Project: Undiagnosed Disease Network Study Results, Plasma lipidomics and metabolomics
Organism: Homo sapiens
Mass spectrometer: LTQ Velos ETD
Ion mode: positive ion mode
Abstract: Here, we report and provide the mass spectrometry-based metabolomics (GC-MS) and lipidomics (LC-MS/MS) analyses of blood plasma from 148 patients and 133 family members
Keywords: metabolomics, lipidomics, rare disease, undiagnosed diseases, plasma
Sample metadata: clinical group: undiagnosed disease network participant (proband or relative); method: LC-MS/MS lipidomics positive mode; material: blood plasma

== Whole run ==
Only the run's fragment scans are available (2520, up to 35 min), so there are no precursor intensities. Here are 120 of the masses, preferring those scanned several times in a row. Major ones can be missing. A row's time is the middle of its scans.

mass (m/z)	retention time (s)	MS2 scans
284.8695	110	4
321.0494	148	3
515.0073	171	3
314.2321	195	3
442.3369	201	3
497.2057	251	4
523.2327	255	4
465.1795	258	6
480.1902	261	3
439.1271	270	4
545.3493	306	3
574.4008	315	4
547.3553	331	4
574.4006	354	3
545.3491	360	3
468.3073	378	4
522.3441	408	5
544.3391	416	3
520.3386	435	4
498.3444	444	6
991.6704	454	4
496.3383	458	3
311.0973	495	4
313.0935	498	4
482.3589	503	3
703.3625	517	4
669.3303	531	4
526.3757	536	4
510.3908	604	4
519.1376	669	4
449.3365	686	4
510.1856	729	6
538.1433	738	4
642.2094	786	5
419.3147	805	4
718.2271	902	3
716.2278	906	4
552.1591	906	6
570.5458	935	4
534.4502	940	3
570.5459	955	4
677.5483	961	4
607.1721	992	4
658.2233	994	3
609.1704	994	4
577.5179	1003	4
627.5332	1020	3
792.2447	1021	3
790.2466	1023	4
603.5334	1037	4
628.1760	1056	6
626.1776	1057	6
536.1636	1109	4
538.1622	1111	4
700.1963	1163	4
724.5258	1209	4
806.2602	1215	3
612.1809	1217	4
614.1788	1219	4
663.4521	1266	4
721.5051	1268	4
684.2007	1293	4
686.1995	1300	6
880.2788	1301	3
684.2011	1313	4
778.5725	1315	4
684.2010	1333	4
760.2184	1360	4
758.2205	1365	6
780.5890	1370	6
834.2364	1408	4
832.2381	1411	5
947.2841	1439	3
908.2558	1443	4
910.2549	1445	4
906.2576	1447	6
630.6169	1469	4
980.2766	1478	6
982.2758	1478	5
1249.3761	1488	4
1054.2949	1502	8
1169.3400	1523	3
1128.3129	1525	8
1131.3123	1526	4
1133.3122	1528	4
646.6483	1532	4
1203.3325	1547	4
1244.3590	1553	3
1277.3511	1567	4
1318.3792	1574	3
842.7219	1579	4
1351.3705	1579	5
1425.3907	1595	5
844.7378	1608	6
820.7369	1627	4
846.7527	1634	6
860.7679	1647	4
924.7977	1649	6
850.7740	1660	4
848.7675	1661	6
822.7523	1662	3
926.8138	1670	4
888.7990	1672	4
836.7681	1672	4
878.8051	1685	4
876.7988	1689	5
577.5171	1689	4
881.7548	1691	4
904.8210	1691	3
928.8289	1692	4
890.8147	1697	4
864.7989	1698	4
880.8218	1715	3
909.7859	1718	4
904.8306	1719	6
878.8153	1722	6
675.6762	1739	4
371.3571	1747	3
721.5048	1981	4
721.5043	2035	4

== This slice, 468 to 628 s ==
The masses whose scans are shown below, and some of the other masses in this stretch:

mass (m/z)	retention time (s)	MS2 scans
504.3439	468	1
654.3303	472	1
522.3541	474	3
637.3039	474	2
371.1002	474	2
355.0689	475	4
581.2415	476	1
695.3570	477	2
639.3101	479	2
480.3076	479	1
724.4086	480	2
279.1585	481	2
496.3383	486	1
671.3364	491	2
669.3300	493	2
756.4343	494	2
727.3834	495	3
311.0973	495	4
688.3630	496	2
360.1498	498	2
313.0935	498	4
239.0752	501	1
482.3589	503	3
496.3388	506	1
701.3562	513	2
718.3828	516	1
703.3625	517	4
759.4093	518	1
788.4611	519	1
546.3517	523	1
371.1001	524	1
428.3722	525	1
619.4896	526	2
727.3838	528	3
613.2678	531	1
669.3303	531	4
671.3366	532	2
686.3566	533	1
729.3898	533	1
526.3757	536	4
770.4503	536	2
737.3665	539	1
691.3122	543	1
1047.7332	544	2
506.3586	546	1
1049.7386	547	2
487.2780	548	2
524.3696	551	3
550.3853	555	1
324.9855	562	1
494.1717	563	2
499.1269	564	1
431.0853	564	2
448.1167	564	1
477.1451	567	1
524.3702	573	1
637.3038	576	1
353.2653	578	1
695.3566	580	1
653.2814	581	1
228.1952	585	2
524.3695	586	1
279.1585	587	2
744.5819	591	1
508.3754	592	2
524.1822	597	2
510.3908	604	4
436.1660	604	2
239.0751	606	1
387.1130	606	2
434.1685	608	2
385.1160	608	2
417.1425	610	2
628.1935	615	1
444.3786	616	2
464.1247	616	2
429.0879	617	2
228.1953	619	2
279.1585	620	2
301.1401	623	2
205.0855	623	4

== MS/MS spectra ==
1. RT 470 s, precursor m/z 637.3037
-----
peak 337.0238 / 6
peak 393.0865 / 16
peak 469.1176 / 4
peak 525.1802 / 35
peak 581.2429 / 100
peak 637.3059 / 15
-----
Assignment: Best ion formula, uncertain: C33H51O8P2+. Another ion of the same compound would help confirm this.
Peak assignments:
637.3059 C33H51O8P2+ precursor
581.2429 C29H43O8P2+ loss of C4H8
525.1802 C25H35O8P2+
393.0865 C15H23O8P2+
337.0238 C11H15O8P2+

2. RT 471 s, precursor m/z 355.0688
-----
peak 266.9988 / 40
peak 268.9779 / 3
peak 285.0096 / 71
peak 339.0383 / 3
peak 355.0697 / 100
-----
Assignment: Reads as siloxane background ion.

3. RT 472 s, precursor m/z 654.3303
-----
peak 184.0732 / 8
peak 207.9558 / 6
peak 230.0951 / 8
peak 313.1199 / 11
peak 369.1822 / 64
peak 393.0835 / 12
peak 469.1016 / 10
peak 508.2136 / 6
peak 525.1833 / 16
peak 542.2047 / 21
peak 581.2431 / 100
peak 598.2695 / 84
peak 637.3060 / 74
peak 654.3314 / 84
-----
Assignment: Best ion formula, uncertain: C33H54NO8P2+. A better scan would help confirm this.
Peak assignments:
654.3314 C33H54NO8P2+ precursor
637.3060 C33H51O8P2+ loss of NH3
598.2695 C29H46NO8P2+ loss of C4H8
581.2431 C29H43O8P2+ loss of C4H11N
542.2047 C25H38NO8P2+
369.1822 C19H30O5P+
313.1199 C15H22O5P+
207.9558 C4H4NO5P2+
184.0732 C5H15NO4P+

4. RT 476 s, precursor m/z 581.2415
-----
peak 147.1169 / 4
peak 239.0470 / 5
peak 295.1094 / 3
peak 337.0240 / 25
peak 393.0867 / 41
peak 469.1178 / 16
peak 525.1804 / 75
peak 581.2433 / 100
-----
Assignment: Losses from the precursor: C4H8 to 525.1804. Small ions: 147.1169 C11H15+. Formula candidates: C29H43O8P2+ 0.26. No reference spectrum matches.

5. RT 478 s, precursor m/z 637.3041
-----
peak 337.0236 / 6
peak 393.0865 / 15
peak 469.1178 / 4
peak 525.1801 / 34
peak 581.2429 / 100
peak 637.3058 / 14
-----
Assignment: Best ion formula, uncertain: C33H51O8P2+. Another ion of the same compound would help confirm this.
Peak assignments:
637.3058 C33H51O8P2+ precursor
581.2429 C29H43O8P2+ loss of C4H8
525.1801 C25H35O8P2+
393.0865 C15H23O8P2+
337.0236 C11H15O8P2+

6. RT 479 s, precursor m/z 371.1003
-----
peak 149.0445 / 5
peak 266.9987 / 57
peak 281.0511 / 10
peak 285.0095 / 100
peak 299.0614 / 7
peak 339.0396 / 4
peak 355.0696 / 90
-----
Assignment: Reads as siloxane background ion. A better scan would help confirm this.

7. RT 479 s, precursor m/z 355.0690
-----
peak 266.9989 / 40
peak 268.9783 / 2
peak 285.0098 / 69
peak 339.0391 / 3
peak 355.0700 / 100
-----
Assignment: Reads as siloxane background ion.

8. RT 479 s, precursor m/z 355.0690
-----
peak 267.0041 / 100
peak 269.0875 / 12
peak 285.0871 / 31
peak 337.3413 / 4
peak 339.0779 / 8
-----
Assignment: Reads as siloxane background ion. A better scan would help confirm this.

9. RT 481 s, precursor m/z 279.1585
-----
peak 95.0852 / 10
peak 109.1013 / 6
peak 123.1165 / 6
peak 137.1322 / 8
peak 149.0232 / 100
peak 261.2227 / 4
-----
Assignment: C16H23O4+; most likely C16H22O4 as [M+H]+. No structure assigned. Class: Benzene and substituted derivatives.
Peak assignments:
149.0232 C8H5O3+
137.1322 C10H17+
123.1165 C9H15+
109.1013 C8H13+
95.0852 C7H11+

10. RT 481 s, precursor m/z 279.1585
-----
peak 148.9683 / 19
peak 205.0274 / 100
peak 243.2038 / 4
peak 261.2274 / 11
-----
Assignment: Ion formula C16H23O4+; adduct and structure open. A better scan would help confirm this. Some main peaks are unassigned, so the spectrum may be mixed.

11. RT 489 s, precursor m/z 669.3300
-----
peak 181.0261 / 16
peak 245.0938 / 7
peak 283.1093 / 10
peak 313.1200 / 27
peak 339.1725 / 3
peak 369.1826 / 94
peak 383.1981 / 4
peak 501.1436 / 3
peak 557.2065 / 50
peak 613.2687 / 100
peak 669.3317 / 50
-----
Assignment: Losses from the precursor: C4H8 to 613.2687. Formula candidates: C34H55O9P2+ 0.23. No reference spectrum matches.

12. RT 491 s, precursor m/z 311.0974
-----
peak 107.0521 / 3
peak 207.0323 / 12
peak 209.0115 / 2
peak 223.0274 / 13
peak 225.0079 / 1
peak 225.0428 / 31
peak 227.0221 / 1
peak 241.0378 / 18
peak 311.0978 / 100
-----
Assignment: Reads as siloxane background ion.

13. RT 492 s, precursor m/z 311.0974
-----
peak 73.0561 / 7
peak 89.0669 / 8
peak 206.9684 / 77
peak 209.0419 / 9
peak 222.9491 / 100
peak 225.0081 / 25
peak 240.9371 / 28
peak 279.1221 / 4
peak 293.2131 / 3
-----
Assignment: Reads as siloxane background ion. A better scan would help confirm this.

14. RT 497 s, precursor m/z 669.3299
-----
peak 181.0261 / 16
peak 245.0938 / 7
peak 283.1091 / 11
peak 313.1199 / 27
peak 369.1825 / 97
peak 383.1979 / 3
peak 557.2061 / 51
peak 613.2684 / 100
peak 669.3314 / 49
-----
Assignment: Losses from the precursor: C4H8 to 613.2684. Formula candidates: C34H55O9P2+ 0.23. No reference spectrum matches.

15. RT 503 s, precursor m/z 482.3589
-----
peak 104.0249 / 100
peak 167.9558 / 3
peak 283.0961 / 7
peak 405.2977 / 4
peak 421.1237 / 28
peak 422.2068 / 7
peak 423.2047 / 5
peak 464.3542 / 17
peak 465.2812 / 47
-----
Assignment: Ion formula C24H53NO6P+; adduct and structure open. Class: Glycerophospholipids. A better scan would help confirm this.
Peak assignments:
104.0249 C7H4O+•

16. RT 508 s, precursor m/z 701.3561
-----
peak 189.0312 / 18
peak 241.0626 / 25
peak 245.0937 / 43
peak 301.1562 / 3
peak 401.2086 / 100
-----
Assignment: Best ion formula, uncertain: C35H59O10P2+.
Peak assignments:
401.2086 C20H34O6P+
245.0937 C11H18O4P+
241.0626 C11H14O4P+
189.0312 C7H10O4P+

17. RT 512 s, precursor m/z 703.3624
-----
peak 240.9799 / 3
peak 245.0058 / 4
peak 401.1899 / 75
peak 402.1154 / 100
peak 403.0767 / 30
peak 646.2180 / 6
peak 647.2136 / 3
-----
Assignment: Best ion formula, uncertain: C35H59O10P2+. The selected precursor is its M+2 isotope peak.

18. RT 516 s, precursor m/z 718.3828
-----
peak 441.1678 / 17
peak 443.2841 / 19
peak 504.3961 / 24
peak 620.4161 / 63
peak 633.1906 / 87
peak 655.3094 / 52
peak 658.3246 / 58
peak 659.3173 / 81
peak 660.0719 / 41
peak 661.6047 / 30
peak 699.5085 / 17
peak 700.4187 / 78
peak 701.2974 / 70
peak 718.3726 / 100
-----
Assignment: Best ion formula, uncertain: C35H62NO10P2+. Another ion of the same compound would help confirm this.

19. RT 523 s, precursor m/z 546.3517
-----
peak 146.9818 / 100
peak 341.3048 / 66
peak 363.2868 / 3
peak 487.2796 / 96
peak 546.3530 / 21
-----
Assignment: Probably LPC 18:0, C26H54NO7P, as [M+Na]+.
Peak assignments:
546.3530 C26H54NNaO7P+ precursor
487.2796 C23H45NaO7P+ loss of C3H9N
341.3048 C21H41O3+
146.9818 C2H5NaO4P+

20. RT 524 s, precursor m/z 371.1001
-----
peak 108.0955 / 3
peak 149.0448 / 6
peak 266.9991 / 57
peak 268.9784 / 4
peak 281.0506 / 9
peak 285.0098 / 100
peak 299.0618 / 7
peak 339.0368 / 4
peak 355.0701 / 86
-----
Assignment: Reads as siloxane background ion. A better scan would help confirm this.

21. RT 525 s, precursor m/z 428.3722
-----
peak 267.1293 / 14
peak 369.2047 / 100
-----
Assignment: Best ion formula, uncertain: C25H50NO4+. Some main peaks are unassigned, so the spectrum may be mixed.

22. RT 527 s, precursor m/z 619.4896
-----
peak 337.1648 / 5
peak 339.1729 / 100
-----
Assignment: Best ion formula, uncertain: C36H68NaO6+. A better scan would help confirm this.

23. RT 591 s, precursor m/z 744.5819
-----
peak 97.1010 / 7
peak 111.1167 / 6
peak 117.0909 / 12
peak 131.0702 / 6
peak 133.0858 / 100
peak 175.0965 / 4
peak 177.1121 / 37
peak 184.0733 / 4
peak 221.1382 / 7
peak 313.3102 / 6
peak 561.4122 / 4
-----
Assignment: Tentatively CCCCCCCCCCCCCCCCOCCOCCOCCOCCOCCOCCOCCOCCOCCOCCOCCO or a related isomer (C38H78O12, [M+NH4]+).
Peak assignments:
313.3102 C20H41O2+
221.1382 C10H21O5+
177.1121 C8H17O4+
133.0858 C6H13O3+
131.0702 C6H11O3+
117.0909 C6H13O2+
111.1167 C8H15+
97.1010 C7H13+

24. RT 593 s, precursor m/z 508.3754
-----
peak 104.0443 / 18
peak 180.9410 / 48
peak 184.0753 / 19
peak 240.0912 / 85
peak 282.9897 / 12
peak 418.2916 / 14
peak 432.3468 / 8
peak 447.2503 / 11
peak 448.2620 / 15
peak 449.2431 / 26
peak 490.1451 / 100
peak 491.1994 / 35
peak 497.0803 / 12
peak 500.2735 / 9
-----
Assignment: Best ion formula, uncertain: C26H55NO6P+.

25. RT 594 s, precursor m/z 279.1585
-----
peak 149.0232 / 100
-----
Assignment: Tentatively Dibutyl phthalate, CCCCOC(=O)c1ccccc1C(=O)OCCCC or a related isomer (C16H22O4, [M+H]+). Class: Benzene and substituted derivatives.
Peak assignments:
149.0232 C8H5O3+

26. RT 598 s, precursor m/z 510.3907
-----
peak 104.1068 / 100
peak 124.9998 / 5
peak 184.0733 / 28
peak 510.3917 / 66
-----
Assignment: Probably LPC O-18:0, C26H56NO6P, as [M+H]+.
Peak assignments:
510.3917 C26H57NO6P+ precursor
184.0733 C5H15NO4P+
124.9998 C2H6O4P+
104.1068 C5H14NO+

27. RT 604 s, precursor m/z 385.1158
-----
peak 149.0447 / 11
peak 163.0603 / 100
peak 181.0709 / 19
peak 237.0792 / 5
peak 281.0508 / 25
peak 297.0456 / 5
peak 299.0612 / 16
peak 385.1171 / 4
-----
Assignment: Small ions: 163.0603 C6H11O5+, 149.0447 C5H9O5+. Often a marker: 163.0603 (hexose oxonium); isomers are possible. No formula scored well. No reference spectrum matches.

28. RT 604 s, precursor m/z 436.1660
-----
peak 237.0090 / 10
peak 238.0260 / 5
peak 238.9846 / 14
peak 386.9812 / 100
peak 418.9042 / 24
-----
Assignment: Best ion formula, uncertain: C24H23FN3O4+. A better scan would help confirm this. Some main peaks are unassigned, so the spectrum may be mixed.

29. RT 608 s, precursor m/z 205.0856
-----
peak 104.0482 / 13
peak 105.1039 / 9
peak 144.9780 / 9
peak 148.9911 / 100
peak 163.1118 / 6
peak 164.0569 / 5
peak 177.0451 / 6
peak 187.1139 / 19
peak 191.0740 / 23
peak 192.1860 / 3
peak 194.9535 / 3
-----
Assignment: Best ion formula, uncertain: C12H13O3+. A better scan would help confirm this. Some main peaks are unassigned, so the spectrum may be mixed.

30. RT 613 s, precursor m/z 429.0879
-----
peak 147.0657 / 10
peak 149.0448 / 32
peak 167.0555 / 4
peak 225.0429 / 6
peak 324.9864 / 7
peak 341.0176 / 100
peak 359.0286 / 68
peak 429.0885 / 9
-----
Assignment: Reads as siloxane background ion.

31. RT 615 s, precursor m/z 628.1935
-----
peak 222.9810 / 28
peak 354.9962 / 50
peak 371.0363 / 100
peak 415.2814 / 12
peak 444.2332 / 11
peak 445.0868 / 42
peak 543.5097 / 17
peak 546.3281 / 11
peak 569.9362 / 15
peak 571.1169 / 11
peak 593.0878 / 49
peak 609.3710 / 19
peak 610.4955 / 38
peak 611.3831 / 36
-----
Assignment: Reads as siloxane background ion. A better scan would help confirm this.

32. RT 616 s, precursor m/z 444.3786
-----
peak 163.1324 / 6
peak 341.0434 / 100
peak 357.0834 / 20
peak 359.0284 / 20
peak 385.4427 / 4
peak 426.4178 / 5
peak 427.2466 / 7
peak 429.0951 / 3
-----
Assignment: Reads as siloxane background ion. A better scan would help confirm this.

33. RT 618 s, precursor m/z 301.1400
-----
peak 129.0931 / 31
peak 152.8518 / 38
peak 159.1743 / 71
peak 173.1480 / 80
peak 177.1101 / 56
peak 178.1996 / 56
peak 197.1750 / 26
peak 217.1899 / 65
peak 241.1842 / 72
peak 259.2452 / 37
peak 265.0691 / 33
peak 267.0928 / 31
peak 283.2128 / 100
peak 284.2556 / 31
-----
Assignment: Small ions: 159.1743 C10H23O+. No formula scored well. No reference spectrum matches.

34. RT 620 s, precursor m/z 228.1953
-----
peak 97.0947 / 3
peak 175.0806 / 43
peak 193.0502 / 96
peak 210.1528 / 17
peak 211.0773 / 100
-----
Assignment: Best ion formula, uncertain: C13H26NO2+. Some main peaks are unassigned, so the spectrum may be mixed.

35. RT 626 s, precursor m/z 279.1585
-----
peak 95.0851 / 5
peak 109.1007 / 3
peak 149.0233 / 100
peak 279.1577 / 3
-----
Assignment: Tentatively Dibutyl phthalate, CCCCOC(=O)c1ccccc1C(=O)OCCCC or a related isomer (C16H22O4, [M+H]+). Class: Benzene and substituted derivatives.
Peak assignments:
279.1577 C16H23O4+ precursor
149.0233 C8H5O3+
95.0851 C7H11+

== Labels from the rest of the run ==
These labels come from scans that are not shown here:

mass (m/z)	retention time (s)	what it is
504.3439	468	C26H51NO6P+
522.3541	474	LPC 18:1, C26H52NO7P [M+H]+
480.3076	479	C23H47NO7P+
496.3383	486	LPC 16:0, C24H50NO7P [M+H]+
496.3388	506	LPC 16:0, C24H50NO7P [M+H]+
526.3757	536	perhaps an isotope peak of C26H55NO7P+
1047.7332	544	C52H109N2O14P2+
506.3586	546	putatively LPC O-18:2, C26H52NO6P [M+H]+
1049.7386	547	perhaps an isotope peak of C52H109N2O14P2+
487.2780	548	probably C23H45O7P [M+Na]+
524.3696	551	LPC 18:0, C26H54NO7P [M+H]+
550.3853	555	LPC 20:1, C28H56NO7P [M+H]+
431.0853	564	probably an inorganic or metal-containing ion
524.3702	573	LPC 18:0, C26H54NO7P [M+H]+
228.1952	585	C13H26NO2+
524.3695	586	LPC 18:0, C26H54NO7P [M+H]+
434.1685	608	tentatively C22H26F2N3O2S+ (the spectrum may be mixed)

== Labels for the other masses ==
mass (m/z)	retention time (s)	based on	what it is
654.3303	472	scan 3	tentatively C33H54NO8P2+
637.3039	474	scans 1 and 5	tentatively C33H51O8P2+
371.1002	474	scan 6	probably a siloxane background ion
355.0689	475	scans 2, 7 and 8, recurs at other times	probably a siloxane background ion (perhaps background, or a peak's tail)
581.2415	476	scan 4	unknown
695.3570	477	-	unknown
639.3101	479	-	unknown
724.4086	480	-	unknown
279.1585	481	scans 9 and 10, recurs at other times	probably C16H22O4 [M+H]+ (perhaps background, or a peak's tail)
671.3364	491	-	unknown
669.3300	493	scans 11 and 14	unknown
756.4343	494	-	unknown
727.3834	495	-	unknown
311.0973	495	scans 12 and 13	probably a siloxane background ion
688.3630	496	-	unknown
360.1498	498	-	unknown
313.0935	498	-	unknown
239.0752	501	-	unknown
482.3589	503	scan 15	probably C24H53NO6P+
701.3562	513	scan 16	tentatively C35H59O10P2+
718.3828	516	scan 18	tentatively C35H62NO10P2+
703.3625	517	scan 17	perhaps an isotope peak of C35H59O10P2+
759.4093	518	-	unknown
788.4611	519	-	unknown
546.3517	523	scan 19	likely LPC 18:0, C26H54NO7P [M+Na]+
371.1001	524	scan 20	probably a siloxane background ion
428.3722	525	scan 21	tentatively C25H50NO4+ (the spectrum may be mixed)
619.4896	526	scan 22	tentatively C36H68NaO6+
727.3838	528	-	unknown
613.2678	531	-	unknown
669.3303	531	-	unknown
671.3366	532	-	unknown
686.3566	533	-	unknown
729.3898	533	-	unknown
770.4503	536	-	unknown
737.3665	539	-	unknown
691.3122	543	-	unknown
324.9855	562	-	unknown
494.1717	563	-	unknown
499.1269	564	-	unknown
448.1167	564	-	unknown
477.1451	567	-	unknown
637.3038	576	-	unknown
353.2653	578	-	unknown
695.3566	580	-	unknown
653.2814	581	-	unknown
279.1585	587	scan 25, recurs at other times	tentatively Dibutyl phthalate or an isomer, C16H22O4 [M+H]+, usually a lab contaminant (perhaps background, or a peak's tail)
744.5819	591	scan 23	tentatively CCCCCCCCCCCCCCCCOCCOCCOCCOCCOCCOCCOCCOCCOCCOCCOCCO or an isomer, C38H78O12 [M+NH4]+, usually a lab contaminant
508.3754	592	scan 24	tentatively C26H55NO6P+
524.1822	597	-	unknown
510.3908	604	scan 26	likely LPC O-18:0, C26H56NO6P [M+H]+
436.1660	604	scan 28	tentatively C24H23FN3O4+ (the spectrum may be mixed)
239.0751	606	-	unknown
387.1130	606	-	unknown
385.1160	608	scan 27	unknown
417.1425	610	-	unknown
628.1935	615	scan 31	probably a siloxane background ion
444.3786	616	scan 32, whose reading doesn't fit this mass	unknown
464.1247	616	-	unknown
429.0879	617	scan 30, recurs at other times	probably a siloxane background ion (perhaps background, or a peak's tail)
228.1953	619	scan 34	tentatively C13H26NO2+ (the spectrum may be mixed)
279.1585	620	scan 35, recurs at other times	tentatively Dibutyl phthalate or an isomer, C16H22O4 [M+H]+, usually a lab contaminant (perhaps background, or a peak's tail)
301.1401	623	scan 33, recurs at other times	unknown (perhaps background, or a peak's tail)
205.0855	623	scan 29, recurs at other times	tentatively C12H13O3+ (the spectrum may be mixed) (perhaps background, or a peak's tail)